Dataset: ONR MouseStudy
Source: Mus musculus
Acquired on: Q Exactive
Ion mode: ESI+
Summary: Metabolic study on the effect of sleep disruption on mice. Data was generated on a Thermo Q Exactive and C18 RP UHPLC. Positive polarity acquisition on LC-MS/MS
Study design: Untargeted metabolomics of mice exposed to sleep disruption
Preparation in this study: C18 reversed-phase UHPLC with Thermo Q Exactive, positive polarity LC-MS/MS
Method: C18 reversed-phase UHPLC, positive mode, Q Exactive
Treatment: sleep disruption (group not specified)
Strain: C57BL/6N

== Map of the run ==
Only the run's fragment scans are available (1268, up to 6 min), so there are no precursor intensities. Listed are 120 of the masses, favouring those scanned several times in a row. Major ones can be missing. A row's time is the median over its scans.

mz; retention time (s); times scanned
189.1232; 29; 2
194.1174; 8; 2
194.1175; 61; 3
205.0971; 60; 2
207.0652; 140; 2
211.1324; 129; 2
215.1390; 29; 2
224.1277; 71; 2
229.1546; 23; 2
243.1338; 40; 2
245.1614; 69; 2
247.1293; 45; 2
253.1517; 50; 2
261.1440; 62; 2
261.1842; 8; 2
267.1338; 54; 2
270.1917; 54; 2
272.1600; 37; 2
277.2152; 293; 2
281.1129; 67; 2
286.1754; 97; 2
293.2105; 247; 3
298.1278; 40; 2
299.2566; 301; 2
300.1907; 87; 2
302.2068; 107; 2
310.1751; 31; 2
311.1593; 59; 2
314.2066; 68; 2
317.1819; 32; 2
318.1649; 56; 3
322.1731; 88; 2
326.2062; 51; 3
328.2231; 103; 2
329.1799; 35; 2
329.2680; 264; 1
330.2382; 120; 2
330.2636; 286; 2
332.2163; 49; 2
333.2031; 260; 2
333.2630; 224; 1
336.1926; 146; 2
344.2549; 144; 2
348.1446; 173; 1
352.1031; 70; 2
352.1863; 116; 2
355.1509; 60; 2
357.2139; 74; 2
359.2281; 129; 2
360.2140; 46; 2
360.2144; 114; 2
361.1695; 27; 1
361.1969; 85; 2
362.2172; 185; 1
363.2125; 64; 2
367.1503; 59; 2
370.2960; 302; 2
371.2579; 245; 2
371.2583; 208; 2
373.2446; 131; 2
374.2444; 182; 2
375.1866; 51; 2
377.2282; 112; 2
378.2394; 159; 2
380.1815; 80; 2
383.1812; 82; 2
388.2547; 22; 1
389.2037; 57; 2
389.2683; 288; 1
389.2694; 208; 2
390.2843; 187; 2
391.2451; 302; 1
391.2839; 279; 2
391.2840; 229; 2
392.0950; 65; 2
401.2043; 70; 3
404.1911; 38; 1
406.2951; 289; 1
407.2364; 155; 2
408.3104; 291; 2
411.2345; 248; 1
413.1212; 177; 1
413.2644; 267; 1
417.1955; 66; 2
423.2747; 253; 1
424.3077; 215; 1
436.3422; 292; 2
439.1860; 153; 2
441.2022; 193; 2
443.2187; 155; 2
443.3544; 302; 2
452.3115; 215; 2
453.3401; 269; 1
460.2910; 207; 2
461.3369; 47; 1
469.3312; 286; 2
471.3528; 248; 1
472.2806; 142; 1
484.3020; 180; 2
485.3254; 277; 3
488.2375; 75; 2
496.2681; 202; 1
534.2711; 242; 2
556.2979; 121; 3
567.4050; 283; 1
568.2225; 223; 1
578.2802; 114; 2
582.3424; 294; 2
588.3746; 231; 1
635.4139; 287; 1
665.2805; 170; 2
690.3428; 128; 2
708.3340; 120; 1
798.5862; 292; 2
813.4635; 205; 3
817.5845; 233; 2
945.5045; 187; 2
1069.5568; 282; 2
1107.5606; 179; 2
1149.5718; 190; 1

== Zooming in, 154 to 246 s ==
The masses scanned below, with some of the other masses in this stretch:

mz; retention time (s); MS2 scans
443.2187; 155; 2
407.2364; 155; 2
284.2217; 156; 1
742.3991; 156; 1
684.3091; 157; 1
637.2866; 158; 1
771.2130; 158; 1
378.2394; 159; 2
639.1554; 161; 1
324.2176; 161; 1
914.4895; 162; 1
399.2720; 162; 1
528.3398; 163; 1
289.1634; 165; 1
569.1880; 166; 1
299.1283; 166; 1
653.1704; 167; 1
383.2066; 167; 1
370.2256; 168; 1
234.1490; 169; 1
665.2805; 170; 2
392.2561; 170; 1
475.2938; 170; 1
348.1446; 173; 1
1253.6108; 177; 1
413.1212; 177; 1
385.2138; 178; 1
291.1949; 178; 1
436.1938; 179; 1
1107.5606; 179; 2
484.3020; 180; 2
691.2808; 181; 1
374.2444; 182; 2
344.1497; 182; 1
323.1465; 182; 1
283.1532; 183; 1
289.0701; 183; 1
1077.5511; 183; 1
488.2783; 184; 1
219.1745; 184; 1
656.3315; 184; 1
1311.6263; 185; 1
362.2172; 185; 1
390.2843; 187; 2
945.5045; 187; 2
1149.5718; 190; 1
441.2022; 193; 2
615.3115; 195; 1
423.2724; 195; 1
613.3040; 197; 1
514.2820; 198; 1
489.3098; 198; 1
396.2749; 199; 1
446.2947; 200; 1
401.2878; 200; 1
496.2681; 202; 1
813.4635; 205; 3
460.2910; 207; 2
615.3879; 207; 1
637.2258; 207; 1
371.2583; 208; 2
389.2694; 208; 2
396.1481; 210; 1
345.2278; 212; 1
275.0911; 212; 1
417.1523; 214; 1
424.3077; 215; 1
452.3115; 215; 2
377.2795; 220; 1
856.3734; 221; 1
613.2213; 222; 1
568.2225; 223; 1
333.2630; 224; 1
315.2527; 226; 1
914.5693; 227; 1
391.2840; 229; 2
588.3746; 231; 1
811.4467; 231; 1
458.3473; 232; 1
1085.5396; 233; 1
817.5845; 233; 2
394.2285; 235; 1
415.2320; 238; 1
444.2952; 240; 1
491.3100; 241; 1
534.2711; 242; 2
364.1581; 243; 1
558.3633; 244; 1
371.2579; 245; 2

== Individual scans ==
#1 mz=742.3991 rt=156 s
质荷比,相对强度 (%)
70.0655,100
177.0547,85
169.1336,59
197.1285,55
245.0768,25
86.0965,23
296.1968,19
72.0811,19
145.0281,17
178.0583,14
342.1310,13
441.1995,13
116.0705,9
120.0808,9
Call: C33H56N7O12+; most likely C33H55N7O12 as [M+H]+. No structure assigned. This scan alone may not settle the call.

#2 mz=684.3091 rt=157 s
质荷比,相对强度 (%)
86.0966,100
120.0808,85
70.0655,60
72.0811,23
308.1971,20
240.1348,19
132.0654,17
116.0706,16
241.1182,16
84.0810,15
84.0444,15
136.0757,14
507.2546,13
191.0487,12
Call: Low-mass fragments fit 132.0654 C5H10NO3+, 120.0808 C8H10N+, 86.0966 C5H12N+, 72.0811 C4H10N+, 70.0655 C4H8N+. Often a marker: 120.0808 (phenylalanine immonium), 86.0966 (leucine or isoleucine immonium), 70.0655 (proline immonium); isomers are possible.

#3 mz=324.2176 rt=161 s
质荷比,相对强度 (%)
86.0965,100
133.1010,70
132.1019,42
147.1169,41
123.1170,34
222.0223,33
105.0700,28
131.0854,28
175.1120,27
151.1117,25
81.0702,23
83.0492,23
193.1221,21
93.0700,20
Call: Likely JA-L-Ile, CCC=CCC1C(=O)CCC1CC(=O)NC(C(=O)O)C(C)CC or a close isomer (C18H29NO4, [M+H]+). Likely class: Carboxylic acids and derivatives.

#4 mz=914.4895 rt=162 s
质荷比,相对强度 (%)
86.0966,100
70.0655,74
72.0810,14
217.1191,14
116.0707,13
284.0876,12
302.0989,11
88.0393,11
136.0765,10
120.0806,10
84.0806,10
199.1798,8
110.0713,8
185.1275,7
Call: Low-mass fragments fit 116.0707 C5H10NO2+, 88.0393 C3H6NO2+, 86.0966 C5H12N+, 72.0810 C4H10N+, 70.0655 C4H8N+. Often a marker: 86.0966 (leucine or isoleucine immonium), 70.0655 (proline immonium); isomers are possible.

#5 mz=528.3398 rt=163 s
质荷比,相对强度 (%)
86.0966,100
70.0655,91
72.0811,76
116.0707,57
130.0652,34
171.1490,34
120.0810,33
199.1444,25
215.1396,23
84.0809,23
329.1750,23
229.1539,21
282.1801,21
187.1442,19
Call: Low-mass fragments fit 130.0652 C9H8N+, 116.0707 C5H10NO2+, 86.0966 C5H12N+, 72.0811 C4H10N+, 70.0655 C4H8N+. Often a marker: 130.0652 (indole methylene), 86.0966 (leucine or isoleucine immonium), 70.0655 (proline immonium); isomers are possible.

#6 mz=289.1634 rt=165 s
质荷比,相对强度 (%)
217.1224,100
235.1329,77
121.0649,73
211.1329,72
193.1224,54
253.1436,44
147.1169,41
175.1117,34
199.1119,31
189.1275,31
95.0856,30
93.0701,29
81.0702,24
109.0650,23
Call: Precursor loses 2 H2O to 253.1436, 3 H2O to 235.1329. Low-mass fragments fit 147.1169 C11H15+, 109.0650 C7H9O+, 95.0856 C7H11+, 93.0701 C7H9+, 81.0702 C6H9+.

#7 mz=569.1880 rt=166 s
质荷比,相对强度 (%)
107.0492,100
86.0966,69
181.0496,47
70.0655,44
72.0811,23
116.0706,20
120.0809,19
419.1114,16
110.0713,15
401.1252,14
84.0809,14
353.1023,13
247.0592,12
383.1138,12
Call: Low-mass fragments fit 120.0809 C8H10N+, 116.0706 C5H10NO2+, 86.0966 C5H12N+, 72.0811 C4H10N+, 70.0655 C4H8N+. Often a marker: 120.0809 (phenylalanine immonium), 86.0966 (leucine or isoleucine immonium), 70.0655 (proline immonium); isomers are possible.

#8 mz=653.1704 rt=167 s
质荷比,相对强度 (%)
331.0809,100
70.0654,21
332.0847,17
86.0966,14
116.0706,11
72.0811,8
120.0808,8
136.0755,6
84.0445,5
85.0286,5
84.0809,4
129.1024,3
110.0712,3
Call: Low-mass fragments fit 120.0808 C8H10N+, 116.0706 C5H10NO2+, 86.0966 C5H12N+, 72.0811 C4H10N+, 70.0654 C4H8N+. Often a marker: 70.0654 (proline immonium); isomers are possible.

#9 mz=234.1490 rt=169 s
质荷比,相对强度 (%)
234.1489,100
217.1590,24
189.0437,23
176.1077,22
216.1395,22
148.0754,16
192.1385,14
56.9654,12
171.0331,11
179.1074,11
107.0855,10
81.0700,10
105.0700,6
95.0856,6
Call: Precursor loses H2O to 216.1395, C2H2O to 192.1385. Tentative composition C14H20NO2+.

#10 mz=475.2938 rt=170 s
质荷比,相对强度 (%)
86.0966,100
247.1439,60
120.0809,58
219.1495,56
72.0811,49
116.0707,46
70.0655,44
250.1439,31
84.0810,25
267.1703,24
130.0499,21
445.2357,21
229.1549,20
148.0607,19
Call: Low-mass fragments fit 120.0809 C8H10N+, 116.0707 C5H10NO2+, 86.0966 C5H12N+, 72.0811 C4H10N+, 70.0655 C4H8N+. Often a marker: 120.0809 (phenylalanine immonium), 86.0966 (leucine or isoleucine immonium), 70.0655 (proline immonium); isomers are possible.

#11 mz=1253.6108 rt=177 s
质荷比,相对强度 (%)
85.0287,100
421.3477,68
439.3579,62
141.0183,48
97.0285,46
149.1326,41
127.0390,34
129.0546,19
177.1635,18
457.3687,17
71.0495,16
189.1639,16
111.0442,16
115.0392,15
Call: Low-mass fragments fit 149.1326 C11H17+, 115.0392 C5H7O3+, 85.0287 C4H5O2+, 71.0495 C4H7O+.

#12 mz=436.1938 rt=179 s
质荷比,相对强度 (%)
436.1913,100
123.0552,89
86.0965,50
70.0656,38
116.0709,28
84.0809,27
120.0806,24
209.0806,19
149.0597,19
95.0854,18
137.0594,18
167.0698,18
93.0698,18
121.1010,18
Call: Tentative composition C22H30NO8+. This scan alone may not settle the call.

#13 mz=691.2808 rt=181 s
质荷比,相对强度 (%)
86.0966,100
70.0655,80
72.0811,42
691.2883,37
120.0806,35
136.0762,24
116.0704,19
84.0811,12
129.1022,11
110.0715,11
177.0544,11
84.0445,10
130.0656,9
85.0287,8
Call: Low-mass fragments fit 136.0762 C8H10NO+, 120.0806 C8H10N+, 86.0966 C5H12N+, 72.0811 C4H10N+, 70.0655 C4H8N+. Often a marker: 136.0762 (tyrosine immonium), 120.0806 (phenylalanine immonium), 86.0966 (leucine or isoleucine immonium); isomers are possible.

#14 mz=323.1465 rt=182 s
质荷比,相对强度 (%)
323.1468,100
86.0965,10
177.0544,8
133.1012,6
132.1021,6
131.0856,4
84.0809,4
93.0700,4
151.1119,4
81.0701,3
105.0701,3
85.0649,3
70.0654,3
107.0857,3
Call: Low-mass fragments fit 133.1012 C10H13+, 131.0856 C10H11+, 93.0700 C7H9+, 86.0965 C5H12N+, 84.0809 C5H10N+. Often a marker: 86.0965 (leucine or isoleucine immonium), 84.0809 (lysine or pipecolate immonium); isomers are possible.

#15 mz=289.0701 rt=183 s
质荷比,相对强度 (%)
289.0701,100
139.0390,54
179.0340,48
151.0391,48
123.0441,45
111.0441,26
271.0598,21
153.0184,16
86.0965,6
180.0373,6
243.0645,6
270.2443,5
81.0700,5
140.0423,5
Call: Precursor loses H2O to 271.0598, CH2O2 to 243.0645. Low-mass fragments fit 86.0965 C5H12N+, 81.0700 C6H9+.

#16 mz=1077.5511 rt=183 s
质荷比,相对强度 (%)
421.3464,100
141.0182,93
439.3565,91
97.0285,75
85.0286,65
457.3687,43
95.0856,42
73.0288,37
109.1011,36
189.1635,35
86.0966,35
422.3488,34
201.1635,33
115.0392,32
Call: Low-mass fragments fit 109.1011 C8H13+, 95.0856 C7H11+, 86.0966 C5H12N+, 85.0286 C4H5O2+, 73.0288 C3H5O2+. Often a marker: 86.0966 (leucine or isoleucine immonium); isomers are possible.

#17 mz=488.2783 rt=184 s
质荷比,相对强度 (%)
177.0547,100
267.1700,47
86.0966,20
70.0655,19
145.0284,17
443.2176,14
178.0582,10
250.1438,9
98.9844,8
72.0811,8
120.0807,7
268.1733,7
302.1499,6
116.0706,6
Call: Low-mass fragments fit 120.0807 C8H10N+, 116.0706 C5H10NO2+, 86.0966 C5H12N+, 72.0811 C4H10N+, 70.0655 C4H8N+. Often a marker: 86.0966 (leucine or isoleucine immonium), 70.0655 (proline immonium); isomers are possible.

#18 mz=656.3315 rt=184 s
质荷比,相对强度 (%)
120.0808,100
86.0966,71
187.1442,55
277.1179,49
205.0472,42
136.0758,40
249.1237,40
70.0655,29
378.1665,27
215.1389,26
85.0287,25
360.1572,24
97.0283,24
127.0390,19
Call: C33H46N5O9+; most likely C33H45N5O9 as [M+H]+. No structure assigned. Likely class: Carboxylic acids and derivatives. This scan alone may not settle the call.
Ranked candidates for C33H45N5O9 [M+H]+:
  CCC(C)C(NC(=O)C(NC(=O)C(CCC(=O)O)NC(=O)C(N)Cc1ccccc1)C(C)O)C(=O)NC(Cc1ccccc1)C(=O)O (in silico): 0.06
  CC(C)CC(NC(=O)C(NC(=O)C(CCC(=O)O)NC(=O)C(N)Cc1ccccc1)C(C)O)C(=O)NC(Cc1ccccc1)C(=O)O (in silico): 0.05
  something else: 0.89

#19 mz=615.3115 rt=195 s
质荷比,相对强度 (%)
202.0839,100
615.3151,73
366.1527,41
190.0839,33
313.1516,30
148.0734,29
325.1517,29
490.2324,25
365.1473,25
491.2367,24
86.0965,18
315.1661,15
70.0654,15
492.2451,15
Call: Tentatively Urobilinogen, CCC1=C(C)C(Cc2[nH]c(Cc3[nH]c(CC4NC(=O)C(C)=C4CC)c(C)c3CCC(=O)O)c(CCC(=O)O)c2C)NC1=O (C33H44N4O6, [M+Na]+). Likely class: Tetrapyrroles and derivatives.
Ranked candidates for C33H44N4O6 [M+Na]+:
  Urobilinogen, CCC1=C(C)C(Cc2[nH]c(Cc3[nH]c(CC4NC(=O)C(C)=C4CC)c(C)c3CCC(=O)O)c(CCC(=O)O)c2C)NC1=O: 0.62
  CCC1=C(C)C(Cc2[nH]c(Cc3[nH]c(CC4NC(=O)C(CC)=C4C)c(C)c3CCC(=O)O)c(CCC(=O)O)c2C)NC1=O: 0.04
  something else: 0.34

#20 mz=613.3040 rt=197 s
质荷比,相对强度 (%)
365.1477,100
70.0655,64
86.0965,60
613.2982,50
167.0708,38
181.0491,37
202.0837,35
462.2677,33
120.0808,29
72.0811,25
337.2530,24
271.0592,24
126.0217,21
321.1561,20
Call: Low-mass fragments fit 120.0808 C8H10N+, 86.0965 C5H12N+, 72.0811 C4H10N+, 70.0655 C4H8N+. Often a marker: 120.0808 (phenylalanine immonium), 86.0965 (leucine or isoleucine immonium), 70.0655 (proline immonium); isomers are possible.

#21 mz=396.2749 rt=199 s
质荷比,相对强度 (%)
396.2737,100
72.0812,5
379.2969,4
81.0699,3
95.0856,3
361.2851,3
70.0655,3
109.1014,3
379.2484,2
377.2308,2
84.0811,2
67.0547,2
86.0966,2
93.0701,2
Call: Precursor loses NH3 to 379.2484. Tentative composition C22H38NO5+.

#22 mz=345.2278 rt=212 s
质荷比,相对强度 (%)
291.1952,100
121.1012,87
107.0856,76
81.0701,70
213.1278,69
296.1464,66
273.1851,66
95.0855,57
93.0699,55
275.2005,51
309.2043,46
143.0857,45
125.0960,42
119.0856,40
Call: Precursor loses 3 H2O to 291.1952. Low-mass fragments fit 121.1012 C9H13+, 107.0856 C8H11+, 95.0855 C7H11+, 93.0699 C7H9+, 81.0701 C6H9+.

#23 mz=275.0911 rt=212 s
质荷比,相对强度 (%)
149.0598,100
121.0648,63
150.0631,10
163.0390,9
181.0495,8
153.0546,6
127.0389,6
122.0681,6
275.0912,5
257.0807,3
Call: C15H15O5+; most likely C15H14O5 as [M+H]+. No structure assigned. Likely class: Stilbenes.
Ranked candidates for C15H14O5 [M+H]+:
  6'-Hydroxy-O-desmethylangolensin, CC(C(=O)c1c(O)cc(O)cc1O)c1ccc(O)cc1: 0.27
  3'-Hydroxy-O-desmethylangolensin, CC(C(=O)c1ccc(O)c(O)c1O)c1ccc(O)cc1: 0.17
  5'-Hydroxy-O-desmethylangolensin, CC(C(=O)c1cc(O)c(O)cc1O)c1ccc(O)cc1: 0.14
  2,5-dihydroxy-4-[1-(4-hydroxyphenyl)ethyl]benzoic acid, CC(c1ccc(O)cc1)c1cc(O)c(C(=O)O)cc1O: 0.04
  something else: 0.38

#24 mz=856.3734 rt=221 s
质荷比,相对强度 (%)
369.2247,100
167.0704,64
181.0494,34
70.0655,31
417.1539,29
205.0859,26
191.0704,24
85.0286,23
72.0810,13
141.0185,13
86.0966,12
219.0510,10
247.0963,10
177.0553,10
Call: Ion formula C44H58NO16+; adduct and structure open. This scan alone may not settle the call.

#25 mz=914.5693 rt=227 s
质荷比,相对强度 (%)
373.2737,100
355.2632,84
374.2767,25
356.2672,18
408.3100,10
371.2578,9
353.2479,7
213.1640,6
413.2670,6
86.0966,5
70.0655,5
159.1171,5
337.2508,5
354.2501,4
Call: Low-mass fragments fit 86.0966 C5H12N+, 70.0655 C4H8N+.

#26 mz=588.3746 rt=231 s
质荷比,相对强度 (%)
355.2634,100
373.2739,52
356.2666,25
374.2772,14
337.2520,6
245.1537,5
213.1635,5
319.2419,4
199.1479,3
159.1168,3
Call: C30H54NO10+; most likely C30H50O10 as [M+NH4]+. No structure assigned. Some main peaks are unassigned, so the spectrum may be mixed.

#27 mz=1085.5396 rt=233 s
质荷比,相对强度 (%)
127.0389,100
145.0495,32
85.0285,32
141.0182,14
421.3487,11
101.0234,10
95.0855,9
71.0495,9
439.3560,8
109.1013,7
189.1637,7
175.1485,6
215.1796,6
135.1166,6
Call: Tentative composition C50H85O25+.

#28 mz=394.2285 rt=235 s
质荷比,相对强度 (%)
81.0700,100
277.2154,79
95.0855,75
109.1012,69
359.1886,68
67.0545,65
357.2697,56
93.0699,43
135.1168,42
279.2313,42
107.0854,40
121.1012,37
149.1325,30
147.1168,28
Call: C18H36NO6S+; most likely C18H32O6S as [M+NH4]+. No structure assigned.

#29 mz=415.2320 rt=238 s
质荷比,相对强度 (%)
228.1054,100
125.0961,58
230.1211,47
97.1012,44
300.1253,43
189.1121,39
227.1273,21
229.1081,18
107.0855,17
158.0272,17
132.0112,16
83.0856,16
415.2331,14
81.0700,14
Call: Low-mass fragments fit 107.0855 C8H11+, 97.1012 C7H13+, 83.0856 C6H11+, 81.0700 C6H9+.

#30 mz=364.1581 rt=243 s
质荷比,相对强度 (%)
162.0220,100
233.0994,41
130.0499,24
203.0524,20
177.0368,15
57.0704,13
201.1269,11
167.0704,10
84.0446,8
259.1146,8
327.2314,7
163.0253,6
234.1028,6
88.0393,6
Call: Low-mass fragments fit 130.0499 C5H8NO3+, 88.0393 C3H6NO2+, 84.0446 C4H6NO+, 57.0704 C4H9+. Formula candidates: C19H26NO4S+ 0.37.

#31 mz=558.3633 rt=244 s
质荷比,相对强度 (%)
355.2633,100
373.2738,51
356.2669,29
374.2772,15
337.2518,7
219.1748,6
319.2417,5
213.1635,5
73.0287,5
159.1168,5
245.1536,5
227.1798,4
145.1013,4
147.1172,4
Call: C29H52NO9+; most likely C29H48O9 as [M+NH4]+. No structure assigned. Some main peaks are unassigned, so the spectrum may be mixed.

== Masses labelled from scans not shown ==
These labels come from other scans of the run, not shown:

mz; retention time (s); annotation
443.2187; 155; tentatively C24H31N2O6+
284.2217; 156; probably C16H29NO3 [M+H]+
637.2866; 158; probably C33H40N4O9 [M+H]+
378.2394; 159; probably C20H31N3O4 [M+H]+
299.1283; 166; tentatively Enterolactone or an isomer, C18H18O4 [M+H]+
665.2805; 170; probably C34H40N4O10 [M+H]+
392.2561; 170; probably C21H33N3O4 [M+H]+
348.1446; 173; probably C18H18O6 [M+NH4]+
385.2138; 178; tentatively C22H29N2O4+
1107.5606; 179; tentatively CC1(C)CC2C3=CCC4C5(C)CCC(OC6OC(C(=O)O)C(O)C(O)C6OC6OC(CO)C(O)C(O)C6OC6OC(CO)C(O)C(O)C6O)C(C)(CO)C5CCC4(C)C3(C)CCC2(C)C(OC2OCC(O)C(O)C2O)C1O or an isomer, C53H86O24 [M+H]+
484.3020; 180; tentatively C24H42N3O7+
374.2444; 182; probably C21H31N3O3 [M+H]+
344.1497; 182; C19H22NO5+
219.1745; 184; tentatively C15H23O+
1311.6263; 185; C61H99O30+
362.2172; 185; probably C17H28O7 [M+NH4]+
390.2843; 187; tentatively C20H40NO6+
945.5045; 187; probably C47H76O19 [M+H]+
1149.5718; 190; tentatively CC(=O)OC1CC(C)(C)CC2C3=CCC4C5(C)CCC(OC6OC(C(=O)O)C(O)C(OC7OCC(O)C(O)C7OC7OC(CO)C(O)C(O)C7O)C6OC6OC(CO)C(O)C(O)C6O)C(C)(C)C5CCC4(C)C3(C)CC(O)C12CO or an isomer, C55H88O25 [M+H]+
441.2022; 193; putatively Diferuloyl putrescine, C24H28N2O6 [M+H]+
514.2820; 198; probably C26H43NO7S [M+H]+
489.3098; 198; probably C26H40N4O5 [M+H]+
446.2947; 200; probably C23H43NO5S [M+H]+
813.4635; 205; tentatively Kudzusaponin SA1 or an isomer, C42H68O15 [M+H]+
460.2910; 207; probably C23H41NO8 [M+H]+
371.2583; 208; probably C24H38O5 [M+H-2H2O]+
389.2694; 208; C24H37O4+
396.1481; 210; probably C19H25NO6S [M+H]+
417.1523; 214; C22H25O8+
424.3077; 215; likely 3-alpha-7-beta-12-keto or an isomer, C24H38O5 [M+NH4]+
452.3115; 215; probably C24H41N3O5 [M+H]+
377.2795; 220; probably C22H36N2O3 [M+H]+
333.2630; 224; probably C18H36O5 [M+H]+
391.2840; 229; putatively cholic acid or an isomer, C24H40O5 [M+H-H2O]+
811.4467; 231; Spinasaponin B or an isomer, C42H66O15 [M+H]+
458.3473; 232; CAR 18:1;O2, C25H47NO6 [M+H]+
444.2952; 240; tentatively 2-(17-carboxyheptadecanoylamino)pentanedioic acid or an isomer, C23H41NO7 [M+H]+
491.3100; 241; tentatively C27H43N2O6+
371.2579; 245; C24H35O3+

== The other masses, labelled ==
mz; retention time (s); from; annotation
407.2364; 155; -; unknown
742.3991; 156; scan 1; probably C33H55N7O12 [M+H]+
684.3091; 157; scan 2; unknown
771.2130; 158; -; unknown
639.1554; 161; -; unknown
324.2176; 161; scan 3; likely JA-L-Ile or an isomer, C18H29NO4 [M+H]+
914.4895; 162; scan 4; unknown
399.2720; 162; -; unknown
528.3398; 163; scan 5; unknown
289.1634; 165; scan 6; unknown
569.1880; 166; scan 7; unknown
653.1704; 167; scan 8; unknown
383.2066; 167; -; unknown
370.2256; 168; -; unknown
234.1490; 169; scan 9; tentatively C14H20NO2+
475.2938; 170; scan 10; unknown
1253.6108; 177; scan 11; unknown
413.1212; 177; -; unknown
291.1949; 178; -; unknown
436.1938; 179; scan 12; tentatively C22H30NO8+
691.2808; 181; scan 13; unknown
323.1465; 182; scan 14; unknown
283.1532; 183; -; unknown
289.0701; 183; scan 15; unknown
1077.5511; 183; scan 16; unknown
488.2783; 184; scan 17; unknown
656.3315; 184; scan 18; probably C33H45N5O9 [M+H]+
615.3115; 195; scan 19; tentatively Urobilinogen, C33H44N4O6 [M+Na]+
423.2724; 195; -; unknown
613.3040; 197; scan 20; unknown
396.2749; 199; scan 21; tentatively C22H38NO5+
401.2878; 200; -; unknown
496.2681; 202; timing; probably [M+H-H2O]+ of the molecule that gives 514.2820 (C26H43NO7S)
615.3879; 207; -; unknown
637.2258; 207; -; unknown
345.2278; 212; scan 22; unknown
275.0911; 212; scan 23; probably C15H14O5 [M+H]+
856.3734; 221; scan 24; probably C44H58NO16+
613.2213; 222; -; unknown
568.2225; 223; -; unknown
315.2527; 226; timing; probably [M+H-H2O]+ of the molecule that gives 333.2630 (C18H36O5)
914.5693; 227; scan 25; unknown
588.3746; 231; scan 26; probably C30H50O10 [M+NH4]+ (the spectrum may be mixed)
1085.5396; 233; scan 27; tentatively C50H85O25+
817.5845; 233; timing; probably [2M+H]+ of the molecule that gives 391.2840 (putatively cholic acid or an isomer)
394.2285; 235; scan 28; probably C18H32O6S [M+NH4]+
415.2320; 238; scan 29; unknown
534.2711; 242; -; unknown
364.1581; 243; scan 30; unknown
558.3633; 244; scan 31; probably C29H48O9 [M+NH4]+ (the spectrum may be mixed)

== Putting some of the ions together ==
- At 198 s, 2 masses probably come from one molecule, C26H43NO7S: 514.2820 [M+H]+ and 496.2681 [M+H-H2O]+.
- At 224 s, 2 masses probably come from one molecule, C18H36O5: 333.2630 [M+H]+ and 315.2527 [M+H-H2O]+.
- At 229 s, 2 masses probably come from one molecule, putatively cholic acid or an isomer (C24H40O5): 391.2840 [M+H-H2O]+ and 817.5845 [2M+H]+.